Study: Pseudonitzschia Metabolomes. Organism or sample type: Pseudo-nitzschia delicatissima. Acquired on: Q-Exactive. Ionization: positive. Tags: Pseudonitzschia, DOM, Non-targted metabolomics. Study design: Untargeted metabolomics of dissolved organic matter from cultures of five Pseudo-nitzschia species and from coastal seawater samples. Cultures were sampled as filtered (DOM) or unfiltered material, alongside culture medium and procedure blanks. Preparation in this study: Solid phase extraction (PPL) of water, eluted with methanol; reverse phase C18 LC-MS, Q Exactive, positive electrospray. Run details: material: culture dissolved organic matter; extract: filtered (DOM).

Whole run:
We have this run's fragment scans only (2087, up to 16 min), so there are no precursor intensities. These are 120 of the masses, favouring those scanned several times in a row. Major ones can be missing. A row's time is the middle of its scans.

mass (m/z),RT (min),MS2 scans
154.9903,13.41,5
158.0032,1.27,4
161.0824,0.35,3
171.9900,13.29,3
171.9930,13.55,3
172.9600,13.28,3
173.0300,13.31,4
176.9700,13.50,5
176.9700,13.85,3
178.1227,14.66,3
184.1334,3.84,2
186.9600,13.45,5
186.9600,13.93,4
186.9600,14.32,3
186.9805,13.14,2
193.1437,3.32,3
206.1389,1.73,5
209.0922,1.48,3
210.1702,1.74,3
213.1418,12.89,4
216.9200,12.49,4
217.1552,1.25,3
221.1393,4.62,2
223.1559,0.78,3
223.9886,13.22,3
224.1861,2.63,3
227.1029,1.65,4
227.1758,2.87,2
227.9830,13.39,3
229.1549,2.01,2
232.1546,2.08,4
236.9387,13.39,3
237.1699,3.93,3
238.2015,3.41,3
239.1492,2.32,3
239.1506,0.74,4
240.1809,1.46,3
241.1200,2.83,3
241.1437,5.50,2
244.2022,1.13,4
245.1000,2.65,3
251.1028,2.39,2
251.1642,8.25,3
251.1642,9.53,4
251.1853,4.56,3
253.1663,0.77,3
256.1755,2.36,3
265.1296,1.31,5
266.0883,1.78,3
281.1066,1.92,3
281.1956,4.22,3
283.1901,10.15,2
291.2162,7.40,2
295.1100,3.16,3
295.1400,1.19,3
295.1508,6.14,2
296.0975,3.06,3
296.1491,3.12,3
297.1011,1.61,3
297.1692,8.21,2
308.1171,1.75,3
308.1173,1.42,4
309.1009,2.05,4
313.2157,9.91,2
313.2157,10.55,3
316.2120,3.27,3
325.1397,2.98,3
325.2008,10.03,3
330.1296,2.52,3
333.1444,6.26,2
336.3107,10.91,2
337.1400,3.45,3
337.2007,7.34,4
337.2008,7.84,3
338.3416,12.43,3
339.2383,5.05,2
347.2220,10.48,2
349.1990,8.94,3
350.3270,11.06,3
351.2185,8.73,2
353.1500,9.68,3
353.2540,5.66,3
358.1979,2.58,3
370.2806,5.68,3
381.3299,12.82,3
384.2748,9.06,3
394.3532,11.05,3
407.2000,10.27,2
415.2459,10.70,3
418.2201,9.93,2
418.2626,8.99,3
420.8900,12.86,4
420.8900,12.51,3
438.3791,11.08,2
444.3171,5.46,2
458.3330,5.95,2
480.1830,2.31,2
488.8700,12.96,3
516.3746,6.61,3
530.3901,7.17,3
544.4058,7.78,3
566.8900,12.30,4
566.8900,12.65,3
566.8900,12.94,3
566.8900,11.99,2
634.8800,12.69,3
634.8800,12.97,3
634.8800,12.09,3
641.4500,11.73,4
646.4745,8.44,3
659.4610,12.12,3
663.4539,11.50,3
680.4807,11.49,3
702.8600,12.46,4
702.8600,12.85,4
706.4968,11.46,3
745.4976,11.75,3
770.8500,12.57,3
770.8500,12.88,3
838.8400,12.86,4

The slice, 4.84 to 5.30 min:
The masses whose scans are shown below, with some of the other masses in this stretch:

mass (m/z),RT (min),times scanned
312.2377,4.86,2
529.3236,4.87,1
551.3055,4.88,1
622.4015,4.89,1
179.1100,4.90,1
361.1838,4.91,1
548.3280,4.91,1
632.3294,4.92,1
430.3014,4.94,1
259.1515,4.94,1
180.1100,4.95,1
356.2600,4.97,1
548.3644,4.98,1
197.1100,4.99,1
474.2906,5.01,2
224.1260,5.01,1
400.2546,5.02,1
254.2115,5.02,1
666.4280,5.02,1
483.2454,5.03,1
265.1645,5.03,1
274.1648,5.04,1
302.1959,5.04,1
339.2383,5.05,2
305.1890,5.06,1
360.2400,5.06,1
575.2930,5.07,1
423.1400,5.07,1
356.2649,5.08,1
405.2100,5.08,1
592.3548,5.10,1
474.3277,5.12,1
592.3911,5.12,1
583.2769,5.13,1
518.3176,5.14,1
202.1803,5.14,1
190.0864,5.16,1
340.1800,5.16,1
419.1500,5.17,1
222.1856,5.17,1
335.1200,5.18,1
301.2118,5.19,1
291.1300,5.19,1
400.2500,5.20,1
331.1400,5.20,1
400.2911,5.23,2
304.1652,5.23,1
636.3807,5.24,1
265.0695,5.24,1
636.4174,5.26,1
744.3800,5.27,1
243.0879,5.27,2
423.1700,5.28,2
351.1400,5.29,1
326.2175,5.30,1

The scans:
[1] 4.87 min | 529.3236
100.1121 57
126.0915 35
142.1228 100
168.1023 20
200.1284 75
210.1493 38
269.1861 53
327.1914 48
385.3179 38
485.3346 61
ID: Ion C25H45N4O8+, likely [M+H]+ of C25H44N4O8; structure open. Estimated probability 0.99.
Peak assignments: 100.1121 = C6H14N+; 126.0915 = C7H12NO+; 142.1228 = C8H16NO+; 168.1023 = C9H14NO2+; 200.1284 = C10H18NO3+; 210.1493 = C12H20NO2+; 269.1861 = C14H25N2O3+; 327.1914 = C16H27N2O5+; 385.3179 = C20H41N4O3+; 485.3346 = C24H45N4O6+ loss of CO2

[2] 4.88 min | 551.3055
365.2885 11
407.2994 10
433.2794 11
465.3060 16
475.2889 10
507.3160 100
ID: Comes out with scan 1, and the two masses fit one molecule, C25H44N4O8, as [M+H]+ there and [M+Na]+ here. So this ion is probably C25H44N4NaO8+.
Peak assignments: 365.2885 = C18H38N4NaO2+; 465.3060 = C22H42N4NaO5+ loss of C3H2O3; 475.2889 = C23H40N4NaO5+ loss of C2H4O3; 507.3160 = C24H44N4NaO6+ loss of CO2

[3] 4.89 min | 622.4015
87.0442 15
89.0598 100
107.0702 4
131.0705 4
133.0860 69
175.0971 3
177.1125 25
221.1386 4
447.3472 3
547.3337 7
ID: Ion C27H60NO14+, likely [M+NH4]+ of C27H56O14; structure open. Estimated probability 0.95. Likely class: Organooxygen compounds.
Peak assignments: 87.0442 = C4H7O2+; 89.0598 = C4H9O2+; 133.0860 = C6H13O3+; 177.1125 = C8H17O4+; 547.3337 = C24H51O13+ loss of C3H9NO

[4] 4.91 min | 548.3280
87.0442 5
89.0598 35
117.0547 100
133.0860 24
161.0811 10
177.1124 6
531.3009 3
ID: Likely COC(=O)COCCOCCOCCOCCOCCOCCOCCOCCOCCOCCO (C23H46O13, [M+NH4]+). Estimated probability 0.73. Likely class: Carboxylic acids and derivatives.
Chance of each structure for C23H46O13 [M+NH4]+: 0.73 COC(=O)COCCOCCOCCOCCOCCOCCOCCOCCOCCOCCO; 0.04 O=C(O)CCOCCOCCOCCOCCOCCOCCOCCOCCOCCOCCO; 0.23 other
Peak assignments: 87.0442 = C4H7O2+; 89.0598 = C4H9O2+ (*CCOCCO); 117.0547 = C5H9O3+; 133.0860 = C6H13O3+ (*CCOCCOCCO); 161.0811 = C7H13O4+; 177.1124 = C8H17O4+ (*CCOCCOCCOCCO)

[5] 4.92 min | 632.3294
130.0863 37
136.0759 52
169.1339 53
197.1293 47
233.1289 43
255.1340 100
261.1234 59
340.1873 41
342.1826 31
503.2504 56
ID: Best ion formula, uncertain: C31H46N5O9+. Estimated probability 0.60.
Peak assignments: 130.0863 = C6H12NO2+; 136.0759 = C8H10NO+; 169.1339 = C9H17N2O+; 197.1293 = C10H17N2O2+; 233.1289 = C13H17N2O2+; 255.1340 = C12H19N2O4+; 261.1234 = C14H17N2O3+; 340.1873 = C16H26N3O5+; 342.1826 = C19H24N3O3+; 503.2504 = C25H35N4O7+

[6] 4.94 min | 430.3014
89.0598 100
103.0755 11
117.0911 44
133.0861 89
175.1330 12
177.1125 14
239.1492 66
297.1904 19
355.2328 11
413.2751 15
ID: Ion C19H44NO9+, likely [M+NH4]+ of C19H40O9; structure open. Estimated probability 0.94. Likely class: Organooxygen compounds.
Peak assignments: 89.0598 = C4H9O2+; 103.0755 = C5H11O2+; 117.0911 = C6H13O2+; 133.0861 = C6H13O3+; 175.1330 = C9H19O3+; 177.1125 = C8H17O4+; 239.1492 = C10H23O6+; 297.1904 = C13H29O7+; 355.2328 = C16H35O8+ loss of C3H9NO; 413.2751 = C19H41O9+ loss of NH3

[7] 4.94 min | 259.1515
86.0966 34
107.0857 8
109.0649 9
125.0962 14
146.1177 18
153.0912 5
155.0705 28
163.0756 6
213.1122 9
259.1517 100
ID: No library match. Formula: undetermined. By mass alone: 107.0857 C8H11+, 86.0966 C5H12N+. Commonly read as 86.0966 (leucine or isoleucine immonium), though other structures fit.

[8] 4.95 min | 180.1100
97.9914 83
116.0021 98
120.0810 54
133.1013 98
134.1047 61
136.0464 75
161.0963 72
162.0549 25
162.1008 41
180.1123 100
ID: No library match. Formula: undetermined. Precursor loses CH2O2 to 134.1047.

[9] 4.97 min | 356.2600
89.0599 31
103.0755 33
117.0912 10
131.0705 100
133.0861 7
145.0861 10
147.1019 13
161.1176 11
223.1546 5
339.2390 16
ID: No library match. Formula: undetermined. By mass alone: 147.1019 C7H15O3+, 145.0861 C7H13O3+, 133.0861 C6H13O3+, 131.0705 C6H11O3+, 117.0912 C6H13O2+, 103.0755 C5H11O2+, 89.0599 C4H9O2+. Commonly read as 89.0599 (polyethylene glycol unit), though other structures fit.

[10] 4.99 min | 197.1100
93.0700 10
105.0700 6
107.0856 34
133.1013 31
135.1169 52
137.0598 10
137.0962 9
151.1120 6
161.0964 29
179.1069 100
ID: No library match. Formula: undetermined. By mass alone: 135.1169 C10H15+, 133.1013 C10H13+, 107.0856 C8H11+, 105.0700 C8H9+, 93.0700 C7H9+.

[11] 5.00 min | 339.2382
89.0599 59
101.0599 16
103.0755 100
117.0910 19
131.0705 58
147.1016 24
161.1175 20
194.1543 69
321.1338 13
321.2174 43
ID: Ion C16H35O7+, likely [M+H]+ of C16H34O7; structure open. Estimated probability 0.90.
Peak assignments: 89.0599 = C4H9O2+; 101.0599 = C5H9O2+; 103.0755 = C5H11O2+; 117.0910 = C6H13O2+; 131.0705 = C6H11O3+; 147.1016 = C7H15O3+; 161.1175 = C8H17O3+

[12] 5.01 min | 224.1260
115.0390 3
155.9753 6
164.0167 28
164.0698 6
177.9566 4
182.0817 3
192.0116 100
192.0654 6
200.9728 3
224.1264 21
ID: Likely inorganic or metal-containing ion. A better scan would help confirm this. Estimated probability 0.78.

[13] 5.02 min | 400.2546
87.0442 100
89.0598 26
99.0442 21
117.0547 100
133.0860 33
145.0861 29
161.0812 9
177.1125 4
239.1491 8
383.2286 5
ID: Ion C17H38NO9+, likely [M+NH4]+ of C17H34O9; structure open. Estimated probability 0.80.
Peak assignments: 87.0442 = C4H7O2+; 89.0598 = C4H9O2+; 99.0442 = C5H7O2+; 117.0547 = C5H9O3+; 133.0860 = C6H13O3+; 145.0861 = C7H13O3+; 161.0812 = C7H13O4+; 177.1125 = C8H17O4+; 239.1491 = C10H23O6+; 383.2286 = C17H35O9+ loss of NH3

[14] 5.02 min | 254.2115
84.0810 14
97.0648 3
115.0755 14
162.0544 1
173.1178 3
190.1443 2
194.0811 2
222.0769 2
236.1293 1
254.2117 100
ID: Best ion formula, uncertain: C15H28NO2+. Estimated probability 0.86.
Peak assignments: 84.0810 = C5H10N+; 97.0648 = C6H9O+; 115.0755 = C6H11O2+; 254.2117 = C15H28NO2+ (precursor)

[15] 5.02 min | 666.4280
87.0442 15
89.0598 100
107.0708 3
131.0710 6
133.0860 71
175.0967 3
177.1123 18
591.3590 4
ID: Ion C29H64NO15+, likely [M+NH4]+ of C29H60O15; structure open. Estimated probability 0.83. Likely class: Organooxygen compounds.
Chance of each structure for C29H60O15 [M+NH4]+: 0.16 COCCOCCOCCOCCOCCOCCOCCOCCOCCOCCOCCOCCOCCOCCO; 0.06 OCCOCCOCCOCCOCCOCCOCCCOCCOCCOCCOCCOCCOCCOCCO (in silico); 0.78 other
Peak assignments: 87.0442 = C4H7O2+; 89.0598 = C4H9O2+; 131.0710 = C6H11O3+; 133.0860 = C6H13O3+; 177.1123 = C8H17O4+; 591.3590 = C26H55O14+ loss of C3H9NO

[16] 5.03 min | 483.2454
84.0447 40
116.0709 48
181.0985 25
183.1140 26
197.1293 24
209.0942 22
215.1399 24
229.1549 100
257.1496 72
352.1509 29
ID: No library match. Formula: undetermined. By mass alone: 116.0709 C5H10NO2+, 84.0447 C4H6NO+. Commonly read as 84.0447 (glutamate or glutamine fragment), though other structures fit.

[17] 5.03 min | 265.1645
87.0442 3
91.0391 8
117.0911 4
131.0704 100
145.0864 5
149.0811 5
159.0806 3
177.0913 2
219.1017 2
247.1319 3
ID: Ion C12H25O6+, likely [M+H]+ of C12H24O6; structure open. Estimated probability 0.94.
Peak assignments: 91.0391 = C3H7O3+; 117.0911 = C6H13O2+; 131.0704 = C6H11O3+; 145.0864 = C7H13O3+; 149.0811 = C6H13O4+

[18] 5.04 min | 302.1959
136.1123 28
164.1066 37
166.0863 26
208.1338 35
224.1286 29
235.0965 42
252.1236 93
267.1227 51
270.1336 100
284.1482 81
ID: The ion is C15H28NO5+. A better scan would help confirm this.

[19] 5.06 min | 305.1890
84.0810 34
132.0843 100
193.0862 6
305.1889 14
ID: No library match. Formula candidates: C14H29N2O3S+, score 0.15. By mass alone: 84.0810 C5H10N+. Commonly read as 84.0810 (lysine or pipecolate immonium), though other structures fit.

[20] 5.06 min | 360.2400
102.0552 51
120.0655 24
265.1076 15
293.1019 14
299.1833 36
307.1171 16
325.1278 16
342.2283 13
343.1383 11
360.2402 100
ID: Ion C18H34NO6+, likely [M+H]+ of C18H33NO6; structure open.

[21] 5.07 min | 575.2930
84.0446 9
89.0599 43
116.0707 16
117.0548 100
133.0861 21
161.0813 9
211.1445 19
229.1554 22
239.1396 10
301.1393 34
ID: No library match. Formula candidates: C25H43N4O11+, score 0.18. By mass alone: 161.0813 C7H13O4+, 133.0861 C6H13O3+, 117.0548 C5H9O3+, 116.0707 C5H10NO2+, 89.0599 C4H9O2+, 84.0446 C4H6NO+. Commonly read as 133.0861 (polyethylene glycol unit), 89.0599 (polyethylene glycol unit), though other structures fit.

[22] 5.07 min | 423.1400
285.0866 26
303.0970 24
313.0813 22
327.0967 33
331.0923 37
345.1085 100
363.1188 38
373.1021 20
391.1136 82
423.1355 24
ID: Ion C19H23N2O9+, likely [M+H]+ of C19H22N2O9; structure open. Estimated probability 0.75.
Peak assignments: 285.0866 = C15H13N2O4+; 303.0970 = C15H15N2O5+; 313.0813 = C16H13N2O5+; 327.0967 = C17H15N2O5+; 331.0923 = C16H15N2O6+ loss of C3H8O3; 345.1085 = C17H17N2O6+ loss of C2H6O3; 363.1188 = C17H19N2O7+ loss of C2H4O2; 373.1021 = C18H17N2O7+; 391.1136 = C18H19N2O8+ loss of CH4O; 423.1355 = C19H23N2O9+ (precursor)

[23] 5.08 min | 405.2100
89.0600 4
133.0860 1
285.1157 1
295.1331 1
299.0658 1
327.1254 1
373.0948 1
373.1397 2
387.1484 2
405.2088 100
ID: Comes out with scan 13, and the two masses fit one molecule, C17H34O9, as [M+NH4]+ there and [M+Na]+ here. That would make the ion C17H34NaO9+.
Peak assignments: 89.0600 = C4H9O2+; 133.0860 = C6H13O3+; 405.2088 = C17H34NaO9+ (precursor)

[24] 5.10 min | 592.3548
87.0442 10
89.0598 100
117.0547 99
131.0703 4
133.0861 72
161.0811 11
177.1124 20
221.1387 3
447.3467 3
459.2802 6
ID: Likely COC(=O)COCCOCCOCCOCCOCCOCCOCCOCCOCCOCCOCCO (C25H50O14, [M+NH4]+). Estimated probability 0.73. Likely class: Carboxylic acids and derivatives.
Chance of each structure for C25H50O14 [M+NH4]+: 0.73 COC(=O)COCCOCCOCCOCCOCCOCCOCCOCCOCCOCCOCCO; 0.27 other
Peak assignments: 87.0442 = C4H7O2+; 89.0598 = C4H9O2+ (*CCOCCO); 117.0547 = C5H9O3+; 131.0703 = C6H11O3+; 133.0861 = C6H13O3+ (*CCOCCOCCO); 161.0811 = C7H13O4+; 177.1124 = C8H17O4+ (*CCOCCOCCOCCO); 459.2802 = C20H43O11+

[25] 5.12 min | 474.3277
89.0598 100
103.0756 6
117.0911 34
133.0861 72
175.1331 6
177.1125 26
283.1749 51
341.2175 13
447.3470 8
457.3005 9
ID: Ion C21H48NO10+, likely [M+NH4]+ of C21H44O10; structure open. Estimated probability 0.99. Likely class: Organooxygen compounds.
Chance of each structure for C21H44O10 [M+NH4]+: 0.15 CC(CO)OCC(C)OCC(C)OCCOCCOCCOCCOCCOCCO (in silico); 0.04 CC(O)COC(C)COC(C)COCCOCCOCCOCCOCCOCCO (in silico); 0.81 other
Peak assignments: 89.0598 = C4H9O2+; 103.0756 = C5H11O2+; 117.0911 = C6H13O2+; 133.0861 = C6H13O3+; 175.1331 = C9H19O3+; 177.1125 = C8H17O4+; 283.1749 = C12H27O7+; 341.2175 = C15H33O8+; 457.3005 = C21H45O10+ loss of NH3

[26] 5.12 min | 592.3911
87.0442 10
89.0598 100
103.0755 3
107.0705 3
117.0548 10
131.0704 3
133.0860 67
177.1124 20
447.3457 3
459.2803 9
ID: Ion C26H58NO13+, likely [M+NH4]+ of C26H54O13; structure open. Estimated probability 0.76. Likely class: Organooxygen compounds.
Peak assignments: 87.0442 = C4H7O2+; 89.0598 = C4H9O2+; 117.0548 = C5H9O3+; 133.0860 = C6H13O3+; 177.1124 = C8H17O4+; 459.2803 = C20H43O11+

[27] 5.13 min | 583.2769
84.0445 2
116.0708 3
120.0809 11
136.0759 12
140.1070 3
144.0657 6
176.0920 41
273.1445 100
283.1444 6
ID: Best ion formula, uncertain: C30H39N4O8+. Estimated probability 0.62.
Peak assignments: 120.0809 = C8H10N+; 136.0759 = C8H10NO+; 144.0657 = C6H10NO3+; 176.0920 = C7H14NO4+; 273.1445 = C12H21N2O5+; 283.1444 = C17H19N2O2+

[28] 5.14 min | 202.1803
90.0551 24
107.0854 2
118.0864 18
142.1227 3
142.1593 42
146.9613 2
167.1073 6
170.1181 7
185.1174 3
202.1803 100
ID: [M+H]+ of C11H23NO2; a weak lead is CCCCCC(CC)NC(C)C(=O)O or something close to it. Estimated probability 0.54.
Chance of each structure for C11H23NO2 [M+H]+: 0.31 CCCCCC(CC)NC(C)C(=O)O; 0.05 3-methyl-2-(3-methylpentan-2-ylamino)butanoic acid, CCC(C)C(C)NC(C(=O)O)C(C)C; 0.64 other
Peak assignments: 90.0551 = C3H8NO2+; 107.0854 = C8H11+; 118.0864 = C5H12NO2+ loss of C6H12; 142.1227 = C8H16NO+ loss of C3H8O; 142.1593 = C9H20N+ loss of C2H4O2; 202.1803 = C11H24NO2+ (precursor)

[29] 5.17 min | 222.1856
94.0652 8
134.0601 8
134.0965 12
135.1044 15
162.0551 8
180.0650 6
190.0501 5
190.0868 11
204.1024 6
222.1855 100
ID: Ion C14H24NO+, likely [M+H]+ of C14H23NO; structure open.

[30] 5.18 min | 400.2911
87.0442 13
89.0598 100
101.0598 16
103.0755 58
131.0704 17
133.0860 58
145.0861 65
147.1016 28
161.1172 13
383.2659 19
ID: Ion C18H42NO8+, likely [M+NH4]+ of C18H38O8; structure open. Estimated probability 0.82. Likely class: Organooxygen compounds.
Peak assignments: 87.0442 = C4H7O2+; 89.0598 = C4H9O2+; 101.0598 = C5H9O2+; 103.0755 = C5H11O2+; 131.0704 = C6H11O3+; 133.0860 = C6H13O3+; 145.0861 = C7H13O3+; 147.1016 = C7H15O3+; 161.1172 = C8H17O3+; 383.2659 = C18H39O8+ loss of NH3

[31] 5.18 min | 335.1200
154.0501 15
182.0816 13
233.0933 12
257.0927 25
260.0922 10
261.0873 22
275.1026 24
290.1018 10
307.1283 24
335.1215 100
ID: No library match. Formula: undetermined. By mass alone: 154.0501 C7H8NO3+.

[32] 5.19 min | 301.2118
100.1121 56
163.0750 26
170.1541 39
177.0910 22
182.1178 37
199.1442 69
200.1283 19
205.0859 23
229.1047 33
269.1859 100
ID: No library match. Formula candidates: C15H29N2O4+, score 0.17. Precursor loses CH4O to 269.1859. By mass alone: 170.1541 C10H20NO+, 100.1121 C6H14N+.

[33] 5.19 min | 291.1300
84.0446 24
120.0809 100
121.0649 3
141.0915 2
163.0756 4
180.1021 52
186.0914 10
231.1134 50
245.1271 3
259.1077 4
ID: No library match. Formula: undetermined. By mass alone: 120.0809 C8H10N+, 84.0446 C4H6NO+. Commonly read as 120.0809 (phenylalanine immonium), 84.0446 (glutamate or glutamine fragment), though other structures fit.

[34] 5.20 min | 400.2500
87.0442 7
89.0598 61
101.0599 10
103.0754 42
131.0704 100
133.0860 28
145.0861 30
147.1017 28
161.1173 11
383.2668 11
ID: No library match. Formula: undetermined. By mass alone: 161.1173 C8H17O3+, 147.1017 C7H15O3+, 145.0861 C7H13O3+, 133.0860 C6H13O3+, 131.0704 C6H11O3+, 103.0754 C5H11O2+, 101.0599 C5H9O2+, 89.0598 C4H9O2+, 87.0442 C4H7O2+. Commonly read as 133.0860 (polyethylene glycol unit), 89.0598 (polyethylene glycol unit), though other structures fit.

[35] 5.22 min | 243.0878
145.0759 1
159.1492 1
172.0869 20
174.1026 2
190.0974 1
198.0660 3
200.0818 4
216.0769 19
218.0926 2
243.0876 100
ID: [M+H]+, C12H10N4O2, Cc1cc2nc3[nH]c(=O)[nH]c(=O)c3nc2cc1C, lumichrome [level 2]. Compound class: Organoheterocyclic compounds / Pteridines and derivatives.
Peak assignments: 172.0869 = C10H10N3+ loss of C2HNO2; 198.0660 = C11H8N3O+ loss of CH3NO; 200.0818 = C11H10N3O+ loss of HNCO; 216.0769 = C11H10N3O2+ loss of HCN; 243.0876 = C12H11N4O2+ (precursor)

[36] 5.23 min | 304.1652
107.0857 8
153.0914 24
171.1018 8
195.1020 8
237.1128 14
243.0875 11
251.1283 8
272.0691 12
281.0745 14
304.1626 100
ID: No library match. Formula: undetermined. By mass alone: 171.1018 C9H15O3+, 107.0857 C8H11+.

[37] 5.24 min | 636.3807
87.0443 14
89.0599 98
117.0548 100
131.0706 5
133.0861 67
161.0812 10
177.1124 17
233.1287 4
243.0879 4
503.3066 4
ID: Likely COC(=O)COCCOCCOCCOCCOCCOCCOCCOCCOCCOCCOCCOCCO (C27H54O15, [M+NH4]+). Estimated probability 0.72. Likely class: Carboxylic acids and derivatives.
Chance of each structure for C27H54O15 [M+NH4]+: 0.72 COC(=O)COCCOCCOCCOCCOCCOCCOCCOCCOCCOCCOCCOCCO; 0.06 O=C(O)CCOCCOCCOCCOCCOCCOCCOCCOCCOCCOCCOCCOCCO; 0.22 other
Peak assignments: 87.0443 = C4H7O2+; 89.0599 = C4H9O2+ (*CCOCCO); 117.0548 = C5H9O3+; 131.0706 = C6H11O3+; 133.0861 = C6H13O3+ (*CCOCCOCCO); 161.0812 = C7H13O4+; 177.1124 = C8H17O4+ (*CCOCCOCCOCCO)

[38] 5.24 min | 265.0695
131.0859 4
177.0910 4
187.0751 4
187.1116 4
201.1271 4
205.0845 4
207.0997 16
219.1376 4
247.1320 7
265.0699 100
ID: Appears at about the same time as scan 35, and the two masses fit one molecule, C12H10N4O2, as [M+H]+ there and [M+Na]+ here. The ion is then C12H10N4NaO2+.

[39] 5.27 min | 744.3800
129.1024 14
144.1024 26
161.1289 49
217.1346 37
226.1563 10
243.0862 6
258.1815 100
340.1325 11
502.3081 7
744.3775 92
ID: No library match. Formula: undetermined. By mass alone: 161.1289 C7H17N2O2+, 144.1024 C7H14NO2+, 129.1024 C6H13N2O+.

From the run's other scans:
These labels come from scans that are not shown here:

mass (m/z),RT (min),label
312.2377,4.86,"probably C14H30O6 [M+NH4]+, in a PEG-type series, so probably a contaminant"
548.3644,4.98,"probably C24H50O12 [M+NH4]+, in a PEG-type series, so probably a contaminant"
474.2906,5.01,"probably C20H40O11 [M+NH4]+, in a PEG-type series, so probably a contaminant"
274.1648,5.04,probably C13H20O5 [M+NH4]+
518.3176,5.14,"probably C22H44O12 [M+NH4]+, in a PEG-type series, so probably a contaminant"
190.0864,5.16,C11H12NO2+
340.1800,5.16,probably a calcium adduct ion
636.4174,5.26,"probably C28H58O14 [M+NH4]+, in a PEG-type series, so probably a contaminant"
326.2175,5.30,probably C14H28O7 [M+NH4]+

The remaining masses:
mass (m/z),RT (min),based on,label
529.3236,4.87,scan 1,probably C25H44N4O8 [M+H]+
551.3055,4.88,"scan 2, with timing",probably [M+Na]+ of the molecule that gives 529.3236 (C25H44N4O8)
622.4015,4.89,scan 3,probably C27H56O14 [M+NH4]+
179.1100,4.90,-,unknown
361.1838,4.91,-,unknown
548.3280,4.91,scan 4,"likely COC(=O)COCCOCCOCCOCCOCCOCCOCCOCCOCCOCCO, C23H46O13 [M+NH4]+, usually a lab contaminant"
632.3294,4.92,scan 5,tentatively C31H46N5O9+
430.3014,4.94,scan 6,"probably C19H40O9 [M+NH4]+, in a PEG-type series, so probably a contaminant"
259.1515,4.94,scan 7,unknown
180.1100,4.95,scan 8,unknown
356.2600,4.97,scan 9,unknown
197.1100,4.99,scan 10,unknown
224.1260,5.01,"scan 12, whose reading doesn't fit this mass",unknown
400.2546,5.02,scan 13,"probably C17H34O9 [M+NH4]+, in a PEG-type series, so probably a contaminant"
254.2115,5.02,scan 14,tentatively C15H28NO2+
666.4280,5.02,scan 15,probably C29H60O15 [M+NH4]+
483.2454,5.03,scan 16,unknown
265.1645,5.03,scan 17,probably C12H24O6 [M+H]+
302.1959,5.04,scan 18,probably C15H28NO5+
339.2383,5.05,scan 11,probably C16H34O7 [M+H]+
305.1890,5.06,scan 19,unknown
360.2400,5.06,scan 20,probably C18H33NO6 [M+H]+
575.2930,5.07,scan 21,unknown
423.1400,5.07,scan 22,probably C19H22N2O9 [M+H]+
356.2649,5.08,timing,probably [M+NH4]+ of the molecule that gives 339.2383 (C16H34O7)
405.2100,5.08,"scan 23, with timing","probably [M+Na]+ of the molecule that gives 400.2546 (C17H34O9), in a PEG-type series, so probably a contaminant"
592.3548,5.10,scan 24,"likely COC(=O)COCCOCCOCCOCCOCCOCCOCCOCCOCCOCCOCCO, C25H50O14 [M+NH4]+, usually a lab contaminant"
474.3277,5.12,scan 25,"probably C21H44O10 [M+NH4]+, in a PEG-type series, so probably a contaminant"
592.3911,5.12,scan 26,"probably C26H54O13 [M+NH4]+, in a PEG-type series, so probably a contaminant"
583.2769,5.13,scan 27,tentatively C30H39N4O8+
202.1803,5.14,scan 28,"tentatively CCCCCC(CC)NC(C)C(=O)O or an isomer, C11H23NO2 [M+H]+"
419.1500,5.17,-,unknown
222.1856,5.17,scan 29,probably C14H23NO [M+H]+
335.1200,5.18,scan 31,unknown
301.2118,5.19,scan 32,unknown
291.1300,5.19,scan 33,unknown
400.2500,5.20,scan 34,unknown
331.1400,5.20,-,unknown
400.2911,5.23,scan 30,"probably C18H38O8 [M+NH4]+, in a PEG-type series, so probably a contaminant"
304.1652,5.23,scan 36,unknown
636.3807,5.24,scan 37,"likely COC(=O)COCCOCCOCCOCCOCCOCCOCCOCCOCCOCCOCCOCCO, C27H54O15 [M+NH4]+, usually a lab contaminant"
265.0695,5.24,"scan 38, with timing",probably [M+Na]+ of the molecule that gives 243.0879 (putatively lumichrome)
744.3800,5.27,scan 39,unknown
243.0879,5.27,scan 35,"putatively lumichrome, C12H10N4O2 [M+H]+"
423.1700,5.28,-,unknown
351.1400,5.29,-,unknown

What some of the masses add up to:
- At 4.87 min, 2 masses probably come from one molecule, C25H44N4O8: 529.3236 [M+H]+ and 551.3055 [M+Na]+.
- At 5.02 min, 2 masses probably come from one molecule, C17H34O9, in a PEG-type series, so probably a contaminant: 400.2546 [M+NH4]+ and 405.2100 [M+Na]+.
- At 5.05 min, 2 masses probably come from one molecule, C16H34O7: 339.2383 [M+H]+ and 356.2649 [M+NH4]+.
- At 5.27 min, 2 masses probably come from one molecule, putatively lumichrome (C12H10N4O2): 243.0879 [M+H]+ and 265.0695 [M+Na]+.